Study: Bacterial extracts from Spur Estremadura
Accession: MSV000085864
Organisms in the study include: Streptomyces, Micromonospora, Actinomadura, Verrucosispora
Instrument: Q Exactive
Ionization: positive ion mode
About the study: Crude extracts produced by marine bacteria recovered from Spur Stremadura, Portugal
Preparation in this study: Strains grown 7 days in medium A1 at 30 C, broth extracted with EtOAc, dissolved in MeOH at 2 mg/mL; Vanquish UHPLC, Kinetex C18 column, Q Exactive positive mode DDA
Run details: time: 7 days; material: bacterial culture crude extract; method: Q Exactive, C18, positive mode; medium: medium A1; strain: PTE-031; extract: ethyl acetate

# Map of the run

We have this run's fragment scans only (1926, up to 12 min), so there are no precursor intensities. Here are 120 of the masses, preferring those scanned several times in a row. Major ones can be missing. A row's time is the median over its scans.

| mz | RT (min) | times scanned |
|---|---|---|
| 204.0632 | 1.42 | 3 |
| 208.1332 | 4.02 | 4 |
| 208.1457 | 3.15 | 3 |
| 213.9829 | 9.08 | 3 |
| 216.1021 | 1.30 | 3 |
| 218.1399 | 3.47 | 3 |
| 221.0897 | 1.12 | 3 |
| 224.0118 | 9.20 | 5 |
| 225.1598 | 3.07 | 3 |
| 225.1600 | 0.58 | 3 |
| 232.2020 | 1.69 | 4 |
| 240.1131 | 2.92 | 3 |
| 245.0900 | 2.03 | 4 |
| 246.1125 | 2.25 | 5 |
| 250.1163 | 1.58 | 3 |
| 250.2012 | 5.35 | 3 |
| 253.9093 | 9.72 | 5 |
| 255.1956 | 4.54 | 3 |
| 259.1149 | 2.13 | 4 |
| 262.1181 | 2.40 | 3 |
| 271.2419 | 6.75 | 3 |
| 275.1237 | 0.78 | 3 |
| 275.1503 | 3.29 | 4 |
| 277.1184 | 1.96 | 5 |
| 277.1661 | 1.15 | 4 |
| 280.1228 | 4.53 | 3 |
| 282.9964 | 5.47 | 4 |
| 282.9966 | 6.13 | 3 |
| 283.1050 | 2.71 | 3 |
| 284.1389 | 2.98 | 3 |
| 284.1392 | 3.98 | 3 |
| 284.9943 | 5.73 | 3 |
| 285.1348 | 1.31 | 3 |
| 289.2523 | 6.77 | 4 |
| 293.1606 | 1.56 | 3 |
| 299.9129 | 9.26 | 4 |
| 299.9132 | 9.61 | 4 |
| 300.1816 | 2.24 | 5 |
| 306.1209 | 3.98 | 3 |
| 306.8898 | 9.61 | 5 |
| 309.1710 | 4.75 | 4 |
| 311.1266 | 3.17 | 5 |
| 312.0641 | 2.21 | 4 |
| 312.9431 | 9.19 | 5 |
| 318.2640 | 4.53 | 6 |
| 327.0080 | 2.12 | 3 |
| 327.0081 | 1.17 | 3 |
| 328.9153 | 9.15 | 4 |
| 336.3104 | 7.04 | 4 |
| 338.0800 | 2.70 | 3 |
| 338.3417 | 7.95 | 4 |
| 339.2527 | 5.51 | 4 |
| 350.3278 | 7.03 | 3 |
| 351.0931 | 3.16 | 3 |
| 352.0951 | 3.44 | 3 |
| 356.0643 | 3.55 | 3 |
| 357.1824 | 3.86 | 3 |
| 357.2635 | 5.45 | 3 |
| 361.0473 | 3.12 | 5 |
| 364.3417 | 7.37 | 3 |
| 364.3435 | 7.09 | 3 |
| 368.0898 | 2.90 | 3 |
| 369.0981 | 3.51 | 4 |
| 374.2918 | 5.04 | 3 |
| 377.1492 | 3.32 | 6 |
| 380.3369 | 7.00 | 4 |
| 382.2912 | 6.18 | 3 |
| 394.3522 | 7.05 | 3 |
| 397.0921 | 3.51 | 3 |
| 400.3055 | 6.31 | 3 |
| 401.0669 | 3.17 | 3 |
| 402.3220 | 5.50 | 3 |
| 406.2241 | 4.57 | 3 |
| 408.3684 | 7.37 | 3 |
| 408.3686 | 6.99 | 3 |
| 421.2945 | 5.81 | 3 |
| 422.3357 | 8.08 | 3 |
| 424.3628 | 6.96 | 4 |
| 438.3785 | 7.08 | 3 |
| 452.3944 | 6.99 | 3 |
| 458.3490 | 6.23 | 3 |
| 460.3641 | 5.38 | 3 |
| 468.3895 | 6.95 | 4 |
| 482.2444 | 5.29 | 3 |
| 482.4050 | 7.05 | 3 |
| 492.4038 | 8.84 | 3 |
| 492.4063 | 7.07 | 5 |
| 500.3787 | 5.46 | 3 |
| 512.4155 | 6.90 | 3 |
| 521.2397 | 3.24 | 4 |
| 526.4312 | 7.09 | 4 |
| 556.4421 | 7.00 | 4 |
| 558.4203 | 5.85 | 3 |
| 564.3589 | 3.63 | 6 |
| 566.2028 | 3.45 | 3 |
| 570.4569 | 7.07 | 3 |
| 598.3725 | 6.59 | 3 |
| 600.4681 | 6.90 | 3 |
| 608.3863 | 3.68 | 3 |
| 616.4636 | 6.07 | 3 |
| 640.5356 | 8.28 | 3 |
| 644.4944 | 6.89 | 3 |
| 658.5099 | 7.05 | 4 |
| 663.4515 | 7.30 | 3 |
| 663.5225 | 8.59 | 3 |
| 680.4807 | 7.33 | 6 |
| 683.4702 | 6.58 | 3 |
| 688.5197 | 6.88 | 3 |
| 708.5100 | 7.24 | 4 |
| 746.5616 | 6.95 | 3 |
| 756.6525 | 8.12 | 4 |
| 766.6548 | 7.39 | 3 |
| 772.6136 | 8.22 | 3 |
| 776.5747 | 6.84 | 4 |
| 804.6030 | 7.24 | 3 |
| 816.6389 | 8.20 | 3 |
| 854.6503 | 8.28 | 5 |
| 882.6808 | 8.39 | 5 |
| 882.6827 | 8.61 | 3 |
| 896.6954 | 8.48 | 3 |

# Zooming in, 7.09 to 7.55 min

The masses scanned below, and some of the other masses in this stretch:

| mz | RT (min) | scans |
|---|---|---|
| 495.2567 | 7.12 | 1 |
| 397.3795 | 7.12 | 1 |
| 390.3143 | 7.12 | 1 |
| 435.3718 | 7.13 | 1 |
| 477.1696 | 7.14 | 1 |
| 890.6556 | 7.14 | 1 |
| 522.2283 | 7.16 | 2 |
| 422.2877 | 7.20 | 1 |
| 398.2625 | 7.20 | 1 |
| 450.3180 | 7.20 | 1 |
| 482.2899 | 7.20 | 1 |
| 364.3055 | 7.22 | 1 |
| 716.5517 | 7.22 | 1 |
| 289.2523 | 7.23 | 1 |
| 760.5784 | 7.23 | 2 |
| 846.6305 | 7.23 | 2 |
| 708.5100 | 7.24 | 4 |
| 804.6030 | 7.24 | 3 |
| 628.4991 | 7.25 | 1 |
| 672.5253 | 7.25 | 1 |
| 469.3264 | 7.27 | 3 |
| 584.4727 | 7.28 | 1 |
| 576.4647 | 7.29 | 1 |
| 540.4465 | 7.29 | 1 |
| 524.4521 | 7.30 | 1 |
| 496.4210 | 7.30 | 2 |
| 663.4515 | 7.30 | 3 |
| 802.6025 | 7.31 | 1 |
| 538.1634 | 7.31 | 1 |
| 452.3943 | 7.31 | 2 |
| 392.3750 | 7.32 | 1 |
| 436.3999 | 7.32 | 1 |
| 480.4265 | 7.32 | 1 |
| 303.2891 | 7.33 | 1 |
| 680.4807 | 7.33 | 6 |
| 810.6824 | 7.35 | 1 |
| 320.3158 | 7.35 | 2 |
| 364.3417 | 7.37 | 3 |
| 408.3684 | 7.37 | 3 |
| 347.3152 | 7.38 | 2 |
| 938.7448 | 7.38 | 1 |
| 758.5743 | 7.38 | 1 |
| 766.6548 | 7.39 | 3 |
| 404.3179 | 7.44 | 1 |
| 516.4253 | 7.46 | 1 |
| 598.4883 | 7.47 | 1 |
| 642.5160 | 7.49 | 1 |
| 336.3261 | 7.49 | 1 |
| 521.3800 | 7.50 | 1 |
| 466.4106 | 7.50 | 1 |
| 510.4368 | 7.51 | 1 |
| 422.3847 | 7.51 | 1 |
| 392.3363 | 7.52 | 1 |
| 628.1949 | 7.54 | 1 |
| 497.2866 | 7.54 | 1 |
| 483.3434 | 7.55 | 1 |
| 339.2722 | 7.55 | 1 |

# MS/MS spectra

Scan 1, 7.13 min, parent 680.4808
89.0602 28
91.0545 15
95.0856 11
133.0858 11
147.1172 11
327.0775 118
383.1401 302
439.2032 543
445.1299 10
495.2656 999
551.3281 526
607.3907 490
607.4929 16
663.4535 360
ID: Likely Tris(2,4-di-tert-butylphenyl)phosphate, CC(C)(C)c1ccc(OP(=O)(Oc2ccc(C(C)(C)C)cc2C(C)(C)C)Oc2ccc(C(C)(C)C)cc2C(C)(C)C)c(C(C)(C)C)c1 (C42H63O4P, [M+NH4]+). Likely class: Organic phosphoric acids and derivatives.
Ranked candidates for C42H63O4P [M+NH4]+:
75% Tris(2,4-di-tert-butylphenyl)phosphate, CC(C)(C)c1ccc(OP(=O)(Oc2ccc(C(C)(C)C)cc2C(C)(C)C)Oc2ccc(C(C)(C)C)cc2C(C)(C)C)c(C(C)(C)C)c1
25% something else
Peak formulas, by exact mass:
327.0775: C18H16O4P+
383.1401: C22H24O4P+
439.2032: C26H32O4P+
495.2656: C30H40O4P+
551.3281: C34H48O4P+
607.3907: C38H56O4P+ loss of C4H11N
663.4535: C42H64O4P+ loss of NH3

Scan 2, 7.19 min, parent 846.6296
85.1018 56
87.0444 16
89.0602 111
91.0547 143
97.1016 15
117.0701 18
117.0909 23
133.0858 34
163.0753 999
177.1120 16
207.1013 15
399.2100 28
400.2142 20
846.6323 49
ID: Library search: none. Formula: undetermined. By mass alone: 91.0547 C7H7+, 89.0602 C4H9O2+, 85.1018 C6H13+.

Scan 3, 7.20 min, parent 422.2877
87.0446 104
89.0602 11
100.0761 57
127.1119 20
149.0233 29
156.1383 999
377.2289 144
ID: Ion formula probably C24H40NO5+. A better scan would help confirm this.
Peak formulas, by exact mass:
87.0446: C4H7O2+
100.0761: C5H10NO+
156.1383: C9H18NO+

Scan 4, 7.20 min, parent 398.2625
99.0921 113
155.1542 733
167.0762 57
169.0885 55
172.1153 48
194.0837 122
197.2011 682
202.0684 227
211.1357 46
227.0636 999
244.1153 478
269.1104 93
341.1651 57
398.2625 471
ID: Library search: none. Candidate ion formulas, none certain: C24H36N3S+ 0.13. By mass alone: 155.1542 C9H19N2+, 99.0921 C5H11N2+.

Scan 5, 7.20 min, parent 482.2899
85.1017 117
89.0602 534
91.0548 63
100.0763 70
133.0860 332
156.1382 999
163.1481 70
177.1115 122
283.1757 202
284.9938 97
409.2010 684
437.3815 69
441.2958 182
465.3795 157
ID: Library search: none. Candidate ion formulas, none certain: C22H45NO8P+ 0.10. By mass alone: 163.1481 C12H19+, 100.0763 C5H10NO+, 91.0548 C7H7+, 89.0602 C4H9O2+, 85.1017 C6H13+.

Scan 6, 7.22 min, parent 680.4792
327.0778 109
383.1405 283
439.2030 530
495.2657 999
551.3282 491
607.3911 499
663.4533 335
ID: Likely Tris(2,4-di-tert-butylphenyl)phosphate, CC(C)(C)c1ccc(OP(=O)(Oc2ccc(C(C)(C)C)cc2C(C)(C)C)Oc2ccc(C(C)(C)C)cc2C(C)(C)C)c(C(C)(C)C)c1 (C42H63O4P, [M+NH4]+). Likely class: Organic phosphoric acids and derivatives.
Ranked candidates for C42H63O4P [M+NH4]+:
76% Tris(2,4-di-tert-butylphenyl)phosphate, CC(C)(C)c1ccc(OP(=O)(Oc2ccc(C(C)(C)C)cc2C(C)(C)C)Oc2ccc(C(C)(C)C)cc2C(C)(C)C)c(C(C)(C)C)c1
24% something else
Peak formulas, by exact mass:
327.0778: C18H16O4P+
383.1405: C22H24O4P+
439.2030: C26H32O4P+
495.2657: C30H40O4P+
551.3282: C34H48O4P+
607.3911: C38H56O4P+ loss of C4H11N
663.4533: C42H64O4P+ loss of NH3

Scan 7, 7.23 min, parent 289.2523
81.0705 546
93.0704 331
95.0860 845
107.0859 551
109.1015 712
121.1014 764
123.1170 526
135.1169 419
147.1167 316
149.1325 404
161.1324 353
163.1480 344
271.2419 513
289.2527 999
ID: Composition C20H33O+; not identified further.
Peak formulas, by exact mass:
81.0705: C6H9+
93.0704: C7H9+
95.0860: C7H11+
107.0859: C8H11+
109.1015: C8H13+
121.1014: C9H13+
123.1170: C9H15+
135.1169: C10H15+
147.1167: C11H15+
149.1325: C11H17+
161.1324: C12H17+
163.1480: C12H19+
271.2419: C20H31+ loss of H2O
289.2527: C20H33O+ (precursor)

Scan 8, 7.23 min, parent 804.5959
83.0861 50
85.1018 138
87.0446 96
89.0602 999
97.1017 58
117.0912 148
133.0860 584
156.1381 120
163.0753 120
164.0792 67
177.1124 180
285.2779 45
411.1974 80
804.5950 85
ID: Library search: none. Formula: undetermined. By mass alone: 97.1017 C7H13+, 89.0602 C4H9O2+, 87.0446 C4H7O2+, 85.1018 C6H13+.

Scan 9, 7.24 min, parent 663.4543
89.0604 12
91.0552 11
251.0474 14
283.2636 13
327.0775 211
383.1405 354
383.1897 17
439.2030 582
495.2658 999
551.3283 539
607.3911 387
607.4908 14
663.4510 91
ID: Appears at about the same time as scan 1, and together they fit one molecule, C42H63O4P, as [M+NH4]+ there and [M+H]+ here. C42H63O4P, seen as [M+H]+. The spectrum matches Tris(2,4-di-tert-butylphenyl)phosphate, CC(C)(C)c1ccc(OP(=O)(Oc2ccc(C(C)(C)C)cc2C(C)(C)C)Oc2ccc(C(C)(C)C)cc2C(C)(C)C)c(C(C)(C)C)c1 (MSI level 2). (Organic phosphoric acids and derivatives).
Peak formulas, by exact mass:
383.1405: C22H24O4P+
439.2030: C26H32O4P+
495.2658: C30H40O4P+
551.3283: C34H48O4P+
607.3911: C38H56O4P+ loss of C4H8
663.4510: C42H64O4P+ (precursor)

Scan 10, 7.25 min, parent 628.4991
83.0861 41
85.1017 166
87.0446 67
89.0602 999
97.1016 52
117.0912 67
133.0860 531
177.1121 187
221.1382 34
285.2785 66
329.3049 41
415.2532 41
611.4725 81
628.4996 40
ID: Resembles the [M+NH4]+ spectrum of Polidocanol (CCCCCCCCCCCCOCCOCCOCCOCCOCCOCCOCCOCCOCCO, m/z 600.4681); the precursor differs by +C2H4. (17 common, 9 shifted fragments) Ion C32H70NO10+, neutral C32H66O10. Suggests C2H4 more (chain two carbons longer, or two methyls).
Peak formulas, by exact mass:
83.0861: C6H11+
85.1017: C6H13+
87.0446: C4H7O2+
89.0602: C4H9O2+
97.1016: C7H13+
117.0912: C6H13O2+
133.0860: C6H13O3+
177.1121: C8H17O4+
221.1382: C10H21O5+
285.2785: C18H37O2+
329.3049: C20H41O3+
415.2532: C18H39O10+
611.4725: C32H67O10+ loss of NH3
628.4996: C32H70NO10+ (precursor)

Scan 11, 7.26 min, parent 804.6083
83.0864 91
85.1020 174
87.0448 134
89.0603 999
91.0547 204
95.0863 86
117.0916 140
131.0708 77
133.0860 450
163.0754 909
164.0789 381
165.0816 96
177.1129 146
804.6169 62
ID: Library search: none. Formula: undetermined. By mass alone: 131.0708 C6H11O3+, 117.0916 C6H13O2+, 95.0863 C7H11+, 91.0547 C7H7+, 89.0603 C4H9O2+, 87.0448 C4H7O2+, 85.1020 C6H13+, 83.0864 C6H11+.

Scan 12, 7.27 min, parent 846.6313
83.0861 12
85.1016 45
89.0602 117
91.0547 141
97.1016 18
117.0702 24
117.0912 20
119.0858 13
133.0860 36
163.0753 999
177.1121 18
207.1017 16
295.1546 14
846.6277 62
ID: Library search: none. Formula: undetermined. By mass alone: 91.0547 C7H7+, 89.0602 C4H9O2+.

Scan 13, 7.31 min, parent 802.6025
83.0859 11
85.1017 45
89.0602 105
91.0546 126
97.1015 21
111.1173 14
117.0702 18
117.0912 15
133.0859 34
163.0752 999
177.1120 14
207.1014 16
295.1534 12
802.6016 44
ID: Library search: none. Formula: undetermined. By mass alone: 91.0546 C7H7+, 89.0602 C4H9O2+.

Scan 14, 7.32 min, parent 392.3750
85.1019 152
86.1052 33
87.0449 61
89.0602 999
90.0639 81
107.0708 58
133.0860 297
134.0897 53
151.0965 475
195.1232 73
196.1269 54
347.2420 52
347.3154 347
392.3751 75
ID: Ion C22H50NO4+, likely [M+NH4]+ of C22H46O4; structure open. Likely class: Organooxygen compounds.
Ranked candidates for C22H46O4 [M+NH4]+:
50% 2-[2-(2-hexadecoxyethoxy)ethoxy]ethanol, CCCCCCCCCCCCCCCCOCCOCCOCCO
50% something else
Peak formulas, by exact mass:
85.1019: C6H13+
87.0449: C4H7O2+
107.0708: C4H11O3+
151.0965: C6H15O4+
347.3154: C20H43O4+ loss of C2H7N
392.3751: C22H50NO4+ (precursor)

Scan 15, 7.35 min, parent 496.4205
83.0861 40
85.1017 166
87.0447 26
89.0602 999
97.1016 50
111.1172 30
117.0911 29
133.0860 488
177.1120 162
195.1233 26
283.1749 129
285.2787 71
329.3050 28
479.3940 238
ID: [M+NH4]+ of C26H54O7; a weak lead is 3,6,9,12,15,18-Hexaoxadotriacontan-1-ol, CCCCCCCCCCCCCCOCCOCCOCCOCCOCCOCCO or something close to it. Likely class: Organooxygen compounds.
Peak formulas, by exact mass:
85.1017: C6H13+
97.1016: C7H13+
283.1749: C12H27O7+
479.3940: C26H55O7+ loss of NH3

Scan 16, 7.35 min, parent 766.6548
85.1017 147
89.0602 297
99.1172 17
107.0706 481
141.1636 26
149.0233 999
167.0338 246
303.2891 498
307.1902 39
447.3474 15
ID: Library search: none. Formula: undetermined. By mass alone: 107.0706 C4H11O3+, 89.0602 C4H9O2+, 85.1017 C6H13+.

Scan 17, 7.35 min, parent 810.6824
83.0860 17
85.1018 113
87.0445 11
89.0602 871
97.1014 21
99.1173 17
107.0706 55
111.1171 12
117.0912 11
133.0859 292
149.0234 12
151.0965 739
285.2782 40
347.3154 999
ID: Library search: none. Formula: undetermined. By mass alone: 107.0706 C4H11O3+, 89.0602 C4H9O2+, 85.1018 C6H13+.

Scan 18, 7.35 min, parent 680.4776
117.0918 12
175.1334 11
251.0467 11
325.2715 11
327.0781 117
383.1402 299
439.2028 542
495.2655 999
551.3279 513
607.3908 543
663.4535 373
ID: Likely Tris(2,4-di-tert-butylphenyl)phosphate, CC(C)(C)c1ccc(OP(=O)(Oc2ccc(C(C)(C)C)cc2C(C)(C)C)Oc2ccc(C(C)(C)C)cc2C(C)(C)C)c(C(C)(C)C)c1 (C42H63O4P, [M+NH4]+). Likely class: Organic phosphoric acids and derivatives.
Ranked candidates for C42H63O4P [M+NH4]+:
76% Tris(2,4-di-tert-butylphenyl)phosphate, CC(C)(C)c1ccc(OP(=O)(Oc2ccc(C(C)(C)C)cc2C(C)(C)C)Oc2ccc(C(C)(C)C)cc2C(C)(C)C)c(C(C)(C)C)c1
24% something else
Peak formulas, by exact mass:
327.0781: C18H16O4P+
383.1402: C22H24O4P+
439.2028: C26H32O4P+
495.2655: C30H40O4P+
551.3279: C34H48O4P+
607.3908: C38H56O4P+ loss of C4H11N
663.4535: C42H64O4P+ loss of NH3

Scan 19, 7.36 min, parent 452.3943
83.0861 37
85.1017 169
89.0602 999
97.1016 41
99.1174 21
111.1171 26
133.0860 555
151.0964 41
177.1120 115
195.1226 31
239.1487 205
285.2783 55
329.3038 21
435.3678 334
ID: [M+NH4]+ of C24H50O6; a weak lead is CCCCCCCCCCCCCCOCCOCCOCCOCCOCCO or something close to it. Likely class: Organooxygen compounds.
Peak formulas, by exact mass:
85.1017: C6H13+
97.1016: C7H13+
151.0964: C6H15O4+
239.1487: C10H23O6+
435.3678: C24H51O6+ loss of NH3

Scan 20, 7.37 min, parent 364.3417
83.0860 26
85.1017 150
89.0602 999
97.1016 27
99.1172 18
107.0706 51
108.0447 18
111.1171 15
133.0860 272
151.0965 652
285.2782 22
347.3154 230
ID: [M+NH4]+ of C20H42O4; a weak lead is 2-[2-(2-tetradecoxyethoxy)ethoxy]ethanol, CCCCCCCCCCCCCCOCCOCCOCCO or something close to it. Likely class: Organooxygen compounds.
Peak formulas, by exact mass:
85.1017: C6H13+
107.0706: C4H11O3+
151.0965: C6H15O4+
347.3154: C20H43O4+ loss of NH3

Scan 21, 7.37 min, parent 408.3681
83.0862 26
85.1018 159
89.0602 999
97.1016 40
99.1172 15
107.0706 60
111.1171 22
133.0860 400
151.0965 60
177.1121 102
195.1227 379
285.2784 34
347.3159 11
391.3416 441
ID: [M+NH4]+ of C22H46O5; a weak lead is 2-[2-[2-(2-tetradecoxyethoxy)ethoxy]ethoxy]ethanol, CCCCCCCCCCCCCCOCCOCCOCCOCCO or something close to it. Likely class: Organooxygen compounds.
Peak formulas, by exact mass:
85.1018: C6H13+
97.1016: C7H13+
107.0706: C4H11O3+
151.0965: C6H15O4+
195.1227: C8H19O5+
391.3416: C22H47O5+ loss of NH3

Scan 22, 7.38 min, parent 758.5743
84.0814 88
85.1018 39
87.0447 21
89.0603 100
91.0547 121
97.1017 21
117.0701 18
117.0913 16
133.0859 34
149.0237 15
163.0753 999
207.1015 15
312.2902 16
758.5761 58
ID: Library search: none. Candidate ion formulas, none certain: C42H80NO10+ 0.26; C42H81NO8P+ 0.12. By mass alone: 91.0547 C7H7+, 89.0603 C4H9O2+, 84.0814 C5H10N+.

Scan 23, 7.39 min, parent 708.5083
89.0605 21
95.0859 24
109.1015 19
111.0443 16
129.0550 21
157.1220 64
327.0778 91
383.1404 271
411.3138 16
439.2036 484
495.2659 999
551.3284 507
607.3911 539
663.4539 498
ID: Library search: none. Candidate ion formulas, none certain: C42H72NNaO4P+ 0.10. Precursor loses C2H7N to 663.4539.

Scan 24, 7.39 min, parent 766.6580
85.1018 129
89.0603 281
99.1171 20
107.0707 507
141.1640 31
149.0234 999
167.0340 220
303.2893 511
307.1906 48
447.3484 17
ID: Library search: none. Formula: undetermined. By mass alone: 107.0707 C4H11O3+, 89.0603 C4H9O2+, 85.1018 C6H13+.

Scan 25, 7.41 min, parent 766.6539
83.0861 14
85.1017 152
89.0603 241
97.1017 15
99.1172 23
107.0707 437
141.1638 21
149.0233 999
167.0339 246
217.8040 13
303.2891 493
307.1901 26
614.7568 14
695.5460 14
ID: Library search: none. Formula: undetermined. By mass alone: 107.0707 C4H11O3+, 89.0603 C4H9O2+, 85.1017 C6H13+.

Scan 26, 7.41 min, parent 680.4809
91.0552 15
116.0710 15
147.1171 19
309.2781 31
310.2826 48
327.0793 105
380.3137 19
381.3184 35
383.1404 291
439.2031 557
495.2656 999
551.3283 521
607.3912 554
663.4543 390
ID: Likely Tris(2,4-di-tert-butylphenyl)phosphate, CC(C)(C)c1ccc(OP(=O)(Oc2ccc(C(C)(C)C)cc2C(C)(C)C)Oc2ccc(C(C)(C)C)cc2C(C)(C)C)c(C(C)(C)C)c1 (C42H63O4P, [M+NH4]+). Likely class: Organic phosphoric acids and derivatives.
Ranked candidates for C42H63O4P [M+NH4]+:
75% Tris(2,4-di-tert-butylphenyl)phosphate, CC(C)(C)c1ccc(OP(=O)(Oc2ccc(C(C)(C)C)cc2C(C)(C)C)Oc2ccc(C(C)(C)C)cc2C(C)(C)C)c(C(C)(C)C)c1
25% something else
Peak formulas, by exact mass:
383.1404: C22H24O4P+
439.2031: C26H32O4P+
495.2656: C30H40O4P+
551.3283: C34H48O4P+
607.3912: C38H56O4P+ loss of C4H11N
663.4543: C42H64O4P+ loss of NH3

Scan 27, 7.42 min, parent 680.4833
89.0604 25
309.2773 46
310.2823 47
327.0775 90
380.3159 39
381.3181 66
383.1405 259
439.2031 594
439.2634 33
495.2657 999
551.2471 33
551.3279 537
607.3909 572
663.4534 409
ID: Likely Tris(2,4-di-tert-butylphenyl)phosphate, CC(C)(C)c1ccc(OP(=O)(Oc2ccc(C(C)(C)C)cc2C(C)(C)C)Oc2ccc(C(C)(C)C)cc2C(C)(C)C)c(C(C)(C)C)c1 (C42H63O4P, [M+NH4]+). Likely class: Organic phosphoric acids and derivatives.
Ranked candidates for C42H63O4P [M+NH4]+:
74% Tris(2,4-di-tert-butylphenyl)phosphate, CC(C)(C)c1ccc(OP(=O)(Oc2ccc(C(C)(C)C)cc2C(C)(C)C)Oc2ccc(C(C)(C)C)cc2C(C)(C)C)c(C(C)(C)C)c1
26% something else
Peak formulas, by exact mass:
327.0775: C18H16O4P+
383.1405: C22H24O4P+
439.2031: C26H32O4P+
495.2657: C30H40O4P+
551.3279: C34H48O4P+
607.3909: C38H56O4P+ loss of C4H11N
663.4534: C42H64O4P+ loss of NH3

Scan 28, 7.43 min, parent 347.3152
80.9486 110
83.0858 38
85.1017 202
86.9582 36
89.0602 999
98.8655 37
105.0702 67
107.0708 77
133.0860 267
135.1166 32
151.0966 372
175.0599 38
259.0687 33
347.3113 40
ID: Comes out with scan 20, and the two masses fit one molecule, C20H42O4, as [M+NH4]+ there and [M+H]+ here. Likely 2-[2-(2-tetradecoxyethoxy)ethoxy]ethanol, CCCCCCCCCCCCCCOCCOCCOCCO or a close isomer (C20H42O4, [M+H]+). Likely class: Organooxygen compounds.
Peak formulas, by exact mass:
85.1017: C6H13+
105.0702: C8H9+
107.0708: C4H11O3+
151.0966: C6H15O4+

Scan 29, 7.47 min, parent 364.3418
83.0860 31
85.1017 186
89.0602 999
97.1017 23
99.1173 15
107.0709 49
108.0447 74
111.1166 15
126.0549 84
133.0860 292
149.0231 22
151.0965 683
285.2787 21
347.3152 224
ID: Comes out with scan 28, and together they fit one molecule, C20H42O4, as [M+H]+ there and [M+NH4]+ here. [M+NH4]+ of C20H42O4; a weak lead is 2-[2-(2-tetradecoxyethoxy)ethoxy]ethanol, CCCCCCCCCCCCCCOCCOCCOCCO or something close to it. Likely class: Organooxygen compounds.
Peak formulas, by exact mass:
85.1017: C6H13+
107.0709: C4H11O3+
151.0965: C6H15O4+
347.3152: C20H43O4+ loss of NH3

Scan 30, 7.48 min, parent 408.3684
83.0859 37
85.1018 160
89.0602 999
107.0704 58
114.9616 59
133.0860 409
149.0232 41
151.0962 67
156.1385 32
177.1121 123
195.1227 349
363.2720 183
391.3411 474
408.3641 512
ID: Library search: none. Formula: undetermined. Precursor loses NH3 to 391.3411. By mass alone: 107.0704 C4H11O3+, 89.0602 C4H9O2+, 85.1018 C6H13+.

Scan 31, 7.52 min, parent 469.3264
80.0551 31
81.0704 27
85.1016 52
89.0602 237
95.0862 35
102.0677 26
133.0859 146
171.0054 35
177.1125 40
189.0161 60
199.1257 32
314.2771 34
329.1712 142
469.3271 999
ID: Ion formula probably C28H46NaO4+. A better scan would help confirm this.
Peak formulas, by exact mass:
81.0704: C6H9+
85.1016: C6H13+
95.0862: C7H11+
189.0161: C8H6NaO4+
329.1712: C18H26NaO4+
469.3271: C28H46NaO4+ (precursor)

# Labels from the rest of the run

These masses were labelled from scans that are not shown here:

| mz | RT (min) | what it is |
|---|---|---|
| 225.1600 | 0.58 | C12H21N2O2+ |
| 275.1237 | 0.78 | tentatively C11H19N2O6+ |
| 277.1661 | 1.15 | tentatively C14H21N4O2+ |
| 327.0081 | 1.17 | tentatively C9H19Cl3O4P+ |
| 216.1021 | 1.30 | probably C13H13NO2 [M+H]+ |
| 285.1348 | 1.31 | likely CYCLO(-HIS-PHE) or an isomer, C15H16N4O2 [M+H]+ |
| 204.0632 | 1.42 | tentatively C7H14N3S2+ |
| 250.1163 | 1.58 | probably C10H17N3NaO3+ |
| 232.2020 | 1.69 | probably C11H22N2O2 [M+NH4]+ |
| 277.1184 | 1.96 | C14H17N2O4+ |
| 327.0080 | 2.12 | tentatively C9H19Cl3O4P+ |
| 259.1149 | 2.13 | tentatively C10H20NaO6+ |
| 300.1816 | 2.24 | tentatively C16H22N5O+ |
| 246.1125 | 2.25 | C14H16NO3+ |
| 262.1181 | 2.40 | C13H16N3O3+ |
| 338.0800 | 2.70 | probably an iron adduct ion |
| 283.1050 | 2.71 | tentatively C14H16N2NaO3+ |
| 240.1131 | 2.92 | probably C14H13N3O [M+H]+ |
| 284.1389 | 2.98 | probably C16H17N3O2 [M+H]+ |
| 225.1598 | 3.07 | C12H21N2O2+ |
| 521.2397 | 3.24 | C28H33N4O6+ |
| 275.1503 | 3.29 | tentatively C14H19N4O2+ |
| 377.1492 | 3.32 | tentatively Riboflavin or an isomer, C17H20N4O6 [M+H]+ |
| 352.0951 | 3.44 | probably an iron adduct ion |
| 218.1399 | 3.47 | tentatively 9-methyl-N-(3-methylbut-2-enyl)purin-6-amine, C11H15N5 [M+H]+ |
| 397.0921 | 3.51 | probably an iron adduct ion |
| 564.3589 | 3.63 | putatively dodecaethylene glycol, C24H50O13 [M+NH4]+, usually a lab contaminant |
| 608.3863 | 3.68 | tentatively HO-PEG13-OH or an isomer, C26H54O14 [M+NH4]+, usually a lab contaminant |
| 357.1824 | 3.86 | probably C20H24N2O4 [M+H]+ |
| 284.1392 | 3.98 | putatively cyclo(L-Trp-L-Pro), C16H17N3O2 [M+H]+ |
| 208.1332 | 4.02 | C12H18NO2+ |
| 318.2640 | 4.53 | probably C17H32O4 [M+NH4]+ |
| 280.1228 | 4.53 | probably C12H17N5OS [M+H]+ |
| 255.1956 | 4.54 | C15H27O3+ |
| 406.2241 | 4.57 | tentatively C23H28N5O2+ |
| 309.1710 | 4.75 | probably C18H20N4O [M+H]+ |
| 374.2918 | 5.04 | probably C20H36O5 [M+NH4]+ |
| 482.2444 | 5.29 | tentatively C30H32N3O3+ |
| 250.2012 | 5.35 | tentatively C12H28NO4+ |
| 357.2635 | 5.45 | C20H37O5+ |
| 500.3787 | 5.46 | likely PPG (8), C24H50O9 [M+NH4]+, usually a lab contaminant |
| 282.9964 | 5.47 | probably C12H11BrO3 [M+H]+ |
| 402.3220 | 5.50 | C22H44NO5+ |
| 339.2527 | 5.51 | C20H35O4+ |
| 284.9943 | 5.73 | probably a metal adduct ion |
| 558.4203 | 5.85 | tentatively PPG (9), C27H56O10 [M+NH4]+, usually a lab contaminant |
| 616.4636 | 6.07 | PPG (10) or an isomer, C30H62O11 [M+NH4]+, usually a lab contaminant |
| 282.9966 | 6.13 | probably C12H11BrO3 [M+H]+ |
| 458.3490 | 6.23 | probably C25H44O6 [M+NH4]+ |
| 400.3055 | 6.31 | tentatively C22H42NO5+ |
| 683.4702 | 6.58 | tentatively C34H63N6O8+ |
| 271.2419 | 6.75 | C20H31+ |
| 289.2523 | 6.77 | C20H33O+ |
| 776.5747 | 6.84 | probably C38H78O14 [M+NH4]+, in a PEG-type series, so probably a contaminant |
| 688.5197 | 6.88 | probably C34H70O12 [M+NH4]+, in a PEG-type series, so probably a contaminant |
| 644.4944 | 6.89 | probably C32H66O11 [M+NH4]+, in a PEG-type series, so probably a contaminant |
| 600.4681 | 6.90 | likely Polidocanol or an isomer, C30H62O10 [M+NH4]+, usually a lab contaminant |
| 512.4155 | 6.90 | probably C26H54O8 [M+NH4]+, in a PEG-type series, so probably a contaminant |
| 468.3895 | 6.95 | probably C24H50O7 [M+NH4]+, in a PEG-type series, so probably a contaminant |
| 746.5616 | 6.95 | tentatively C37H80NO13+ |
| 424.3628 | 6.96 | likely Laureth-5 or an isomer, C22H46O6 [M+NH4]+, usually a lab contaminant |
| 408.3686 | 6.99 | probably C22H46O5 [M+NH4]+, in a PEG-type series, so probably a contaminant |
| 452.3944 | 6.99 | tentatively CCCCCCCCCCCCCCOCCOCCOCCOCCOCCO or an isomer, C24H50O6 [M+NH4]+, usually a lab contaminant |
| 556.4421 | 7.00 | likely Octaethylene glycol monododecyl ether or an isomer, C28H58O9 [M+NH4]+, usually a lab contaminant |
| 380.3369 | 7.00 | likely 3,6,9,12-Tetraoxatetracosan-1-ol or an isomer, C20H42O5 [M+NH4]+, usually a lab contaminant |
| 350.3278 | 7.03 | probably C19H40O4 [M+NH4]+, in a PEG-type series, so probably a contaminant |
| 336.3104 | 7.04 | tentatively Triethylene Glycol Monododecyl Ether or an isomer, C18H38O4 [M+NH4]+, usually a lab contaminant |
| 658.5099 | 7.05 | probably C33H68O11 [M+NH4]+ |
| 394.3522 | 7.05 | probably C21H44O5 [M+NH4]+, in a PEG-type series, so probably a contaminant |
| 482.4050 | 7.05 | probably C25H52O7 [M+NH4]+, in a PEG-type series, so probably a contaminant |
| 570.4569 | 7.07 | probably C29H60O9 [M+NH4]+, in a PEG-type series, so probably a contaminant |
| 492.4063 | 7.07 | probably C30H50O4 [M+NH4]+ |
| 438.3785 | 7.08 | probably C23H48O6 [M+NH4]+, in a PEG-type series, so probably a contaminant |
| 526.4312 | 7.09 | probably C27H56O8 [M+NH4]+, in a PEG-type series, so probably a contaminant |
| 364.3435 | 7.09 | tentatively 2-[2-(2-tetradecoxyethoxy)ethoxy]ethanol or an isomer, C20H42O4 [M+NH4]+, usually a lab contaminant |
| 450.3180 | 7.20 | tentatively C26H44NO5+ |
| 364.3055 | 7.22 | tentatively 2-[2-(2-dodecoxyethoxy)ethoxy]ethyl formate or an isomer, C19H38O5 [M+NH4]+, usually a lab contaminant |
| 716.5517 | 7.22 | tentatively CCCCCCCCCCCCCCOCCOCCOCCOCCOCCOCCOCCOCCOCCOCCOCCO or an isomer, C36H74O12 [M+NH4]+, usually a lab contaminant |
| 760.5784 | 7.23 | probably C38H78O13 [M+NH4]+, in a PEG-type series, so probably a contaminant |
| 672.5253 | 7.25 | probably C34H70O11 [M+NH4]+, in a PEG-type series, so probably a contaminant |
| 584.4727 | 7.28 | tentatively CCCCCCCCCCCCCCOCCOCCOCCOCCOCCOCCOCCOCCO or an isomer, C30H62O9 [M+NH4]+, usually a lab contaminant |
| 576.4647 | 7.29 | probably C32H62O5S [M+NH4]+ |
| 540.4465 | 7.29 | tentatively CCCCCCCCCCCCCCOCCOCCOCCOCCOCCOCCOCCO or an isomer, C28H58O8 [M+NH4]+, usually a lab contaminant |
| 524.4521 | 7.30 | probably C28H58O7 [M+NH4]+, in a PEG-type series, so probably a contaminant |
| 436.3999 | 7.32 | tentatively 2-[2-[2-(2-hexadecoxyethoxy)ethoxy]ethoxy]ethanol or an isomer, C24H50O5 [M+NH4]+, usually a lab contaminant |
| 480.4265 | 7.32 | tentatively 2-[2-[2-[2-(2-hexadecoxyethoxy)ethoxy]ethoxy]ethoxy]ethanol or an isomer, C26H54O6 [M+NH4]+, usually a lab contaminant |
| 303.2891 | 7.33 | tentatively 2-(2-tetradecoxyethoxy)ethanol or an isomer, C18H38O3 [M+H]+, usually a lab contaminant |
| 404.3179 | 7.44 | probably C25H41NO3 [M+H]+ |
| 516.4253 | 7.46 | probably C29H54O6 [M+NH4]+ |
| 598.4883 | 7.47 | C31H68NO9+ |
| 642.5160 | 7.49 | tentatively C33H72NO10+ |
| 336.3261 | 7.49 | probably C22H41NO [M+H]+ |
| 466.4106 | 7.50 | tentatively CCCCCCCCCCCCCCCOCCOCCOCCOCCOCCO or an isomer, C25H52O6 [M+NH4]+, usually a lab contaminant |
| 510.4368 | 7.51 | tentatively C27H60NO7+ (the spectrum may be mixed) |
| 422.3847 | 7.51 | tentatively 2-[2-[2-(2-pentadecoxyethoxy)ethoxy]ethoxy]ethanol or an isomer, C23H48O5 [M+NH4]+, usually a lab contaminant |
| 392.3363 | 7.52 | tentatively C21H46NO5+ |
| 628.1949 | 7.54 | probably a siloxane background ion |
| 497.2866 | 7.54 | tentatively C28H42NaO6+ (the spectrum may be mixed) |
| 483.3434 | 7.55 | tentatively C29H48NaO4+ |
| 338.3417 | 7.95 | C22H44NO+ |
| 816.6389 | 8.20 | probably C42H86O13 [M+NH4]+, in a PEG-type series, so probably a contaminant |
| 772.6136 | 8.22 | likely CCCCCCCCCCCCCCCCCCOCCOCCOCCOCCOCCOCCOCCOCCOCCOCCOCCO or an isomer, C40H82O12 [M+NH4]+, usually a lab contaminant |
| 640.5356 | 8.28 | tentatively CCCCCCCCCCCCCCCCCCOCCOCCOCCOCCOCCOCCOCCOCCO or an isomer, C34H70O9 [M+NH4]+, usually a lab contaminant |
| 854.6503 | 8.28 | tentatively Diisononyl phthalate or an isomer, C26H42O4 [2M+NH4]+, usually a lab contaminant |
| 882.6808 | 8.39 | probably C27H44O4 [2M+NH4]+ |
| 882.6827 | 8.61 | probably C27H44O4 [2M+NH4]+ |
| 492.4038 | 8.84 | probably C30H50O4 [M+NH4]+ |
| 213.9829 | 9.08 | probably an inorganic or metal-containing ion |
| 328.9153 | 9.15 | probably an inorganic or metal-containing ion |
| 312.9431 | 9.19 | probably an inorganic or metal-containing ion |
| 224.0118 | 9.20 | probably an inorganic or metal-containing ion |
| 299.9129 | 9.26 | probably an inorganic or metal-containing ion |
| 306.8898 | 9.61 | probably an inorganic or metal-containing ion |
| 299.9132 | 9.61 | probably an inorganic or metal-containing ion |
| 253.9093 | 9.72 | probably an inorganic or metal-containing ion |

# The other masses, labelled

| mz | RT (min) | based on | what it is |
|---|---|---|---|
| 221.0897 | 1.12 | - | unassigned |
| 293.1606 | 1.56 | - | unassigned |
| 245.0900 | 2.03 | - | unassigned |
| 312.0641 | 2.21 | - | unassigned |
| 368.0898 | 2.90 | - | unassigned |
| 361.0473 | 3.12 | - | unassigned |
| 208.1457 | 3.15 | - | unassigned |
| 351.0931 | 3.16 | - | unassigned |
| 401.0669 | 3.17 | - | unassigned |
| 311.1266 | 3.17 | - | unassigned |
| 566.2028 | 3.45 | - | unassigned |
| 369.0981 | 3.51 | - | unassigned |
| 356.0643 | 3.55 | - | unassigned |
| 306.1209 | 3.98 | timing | probably [M+Na]+ of the molecule that gives 284.1392 (putatively cyclo(L-Trp-L-Pro)) |
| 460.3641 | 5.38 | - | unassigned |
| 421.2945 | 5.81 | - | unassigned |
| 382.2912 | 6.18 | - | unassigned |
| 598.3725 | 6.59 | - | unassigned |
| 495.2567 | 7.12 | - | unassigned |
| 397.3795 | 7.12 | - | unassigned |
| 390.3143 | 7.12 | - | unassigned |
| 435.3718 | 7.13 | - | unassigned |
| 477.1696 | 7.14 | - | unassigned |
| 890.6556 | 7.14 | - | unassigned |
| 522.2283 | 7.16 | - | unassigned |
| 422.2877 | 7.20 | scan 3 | tentatively C24H40NO5+ |
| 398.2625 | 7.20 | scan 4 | unassigned |
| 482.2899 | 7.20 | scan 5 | unassigned |
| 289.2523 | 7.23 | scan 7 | C20H33O+ |
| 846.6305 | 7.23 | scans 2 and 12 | unassigned |
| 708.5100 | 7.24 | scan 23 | unassigned |
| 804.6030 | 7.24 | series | probably a PEG-type polymer or detergent, one of a series 44.026 Da apart in neutral mass |
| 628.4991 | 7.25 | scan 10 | probably C32H66O10 [M+NH4]+, in a PEG-type series, so probably a contaminant |
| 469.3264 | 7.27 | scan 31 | tentatively C28H46NaO4+ |
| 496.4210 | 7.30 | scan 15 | tentatively 3,6,9,12,15,18-Hexaoxadotriacontan-1-ol or an isomer, C26H54O7 [M+NH4]+, usually a lab contaminant |
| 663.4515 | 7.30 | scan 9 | putatively Tris(2,4-di-tert-butylphenyl)phosphate, C42H63O4P [M+H]+, usually a lab contaminant |
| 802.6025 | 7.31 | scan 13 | unassigned |
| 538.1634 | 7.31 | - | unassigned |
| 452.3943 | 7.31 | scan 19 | tentatively CCCCCCCCCCCCCCOCCOCCOCCOCCOCCO or an isomer, C24H50O6 [M+NH4]+, usually a lab contaminant |
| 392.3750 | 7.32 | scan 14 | probably C22H46O4 [M+NH4]+, in a PEG-type series, so probably a contaminant |
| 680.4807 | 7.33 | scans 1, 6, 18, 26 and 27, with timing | probably [M+NH4]+ of the molecule that gives 663.4515 (putatively Tris(2,4-di-tert-butylphenyl)phosphate), usually a lab contaminant |
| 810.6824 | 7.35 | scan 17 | unassigned |
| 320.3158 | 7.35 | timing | probably [M+NH4]+ of the molecule that gives 303.2891 (tentatively 2-(2-tetradecoxyethoxy)ethanol or an isomer), usually a lab contaminant |
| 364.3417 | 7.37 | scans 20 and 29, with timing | probably [M+NH4]+ of the molecule that gives 347.3152 (likely 2-[2-(2-tetradecoxyethoxy)ethoxy]ethanol or an isomer), usually a lab contaminant |
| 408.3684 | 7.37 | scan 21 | tentatively 2-[2-[2-(2-tetradecoxyethoxy)ethoxy]ethoxy]ethanol or an isomer, C22H46O5 [M+NH4]+, usually a lab contaminant |
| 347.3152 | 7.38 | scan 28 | likely 2-[2-(2-tetradecoxyethoxy)ethoxy]ethanol or an isomer, C20H42O4 [M+H]+, usually a lab contaminant |
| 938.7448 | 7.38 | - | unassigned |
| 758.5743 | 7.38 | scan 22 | unassigned |
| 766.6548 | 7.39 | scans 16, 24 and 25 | unassigned |
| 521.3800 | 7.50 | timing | probably [M+Na]+ of the molecule that gives 516.4253 (C29H54O6) |
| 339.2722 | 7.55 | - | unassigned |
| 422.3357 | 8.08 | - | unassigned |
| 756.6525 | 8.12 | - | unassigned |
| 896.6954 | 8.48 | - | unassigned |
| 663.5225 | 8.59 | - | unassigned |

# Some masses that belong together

- At 3.98 min, 2 masses probably come from one molecule, putatively cyclo(L-Trp-L-Pro) (C16H17N3O2): 284.1392 [M+H]+ and 306.1209 [M+Na]+.
- At 7.30 min, 2 masses probably come from one molecule, putatively Tris(2,4-di-tert-butylphenyl)phosphate (C42H63O4P), usually a lab contaminant: 663.4515 [M+H]+ and 680.4807 [M+NH4]+.
- At 7.33 min, 2 masses probably come from one molecule, tentatively 2-(2-tetradecoxyethoxy)ethanol or an isomer (C18H38O3), usually a lab contaminant: 303.2891 [M+H]+ and 320.3158 [M+NH4]+.
- At 7.38 min, 2 masses probably come from one molecule, likely 2-[2-(2-tetradecoxyethoxy)ethoxy]ethanol or an isomer (C20H42O4), usually a lab contaminant: 347.3152 [M+H]+ and 364.3417 [M+NH4]+.
- At 7.46 min, 2 masses probably come from one molecule, C29H54O6: 516.4253 [M+NH4]+ and 521.3800 [M+Na]+.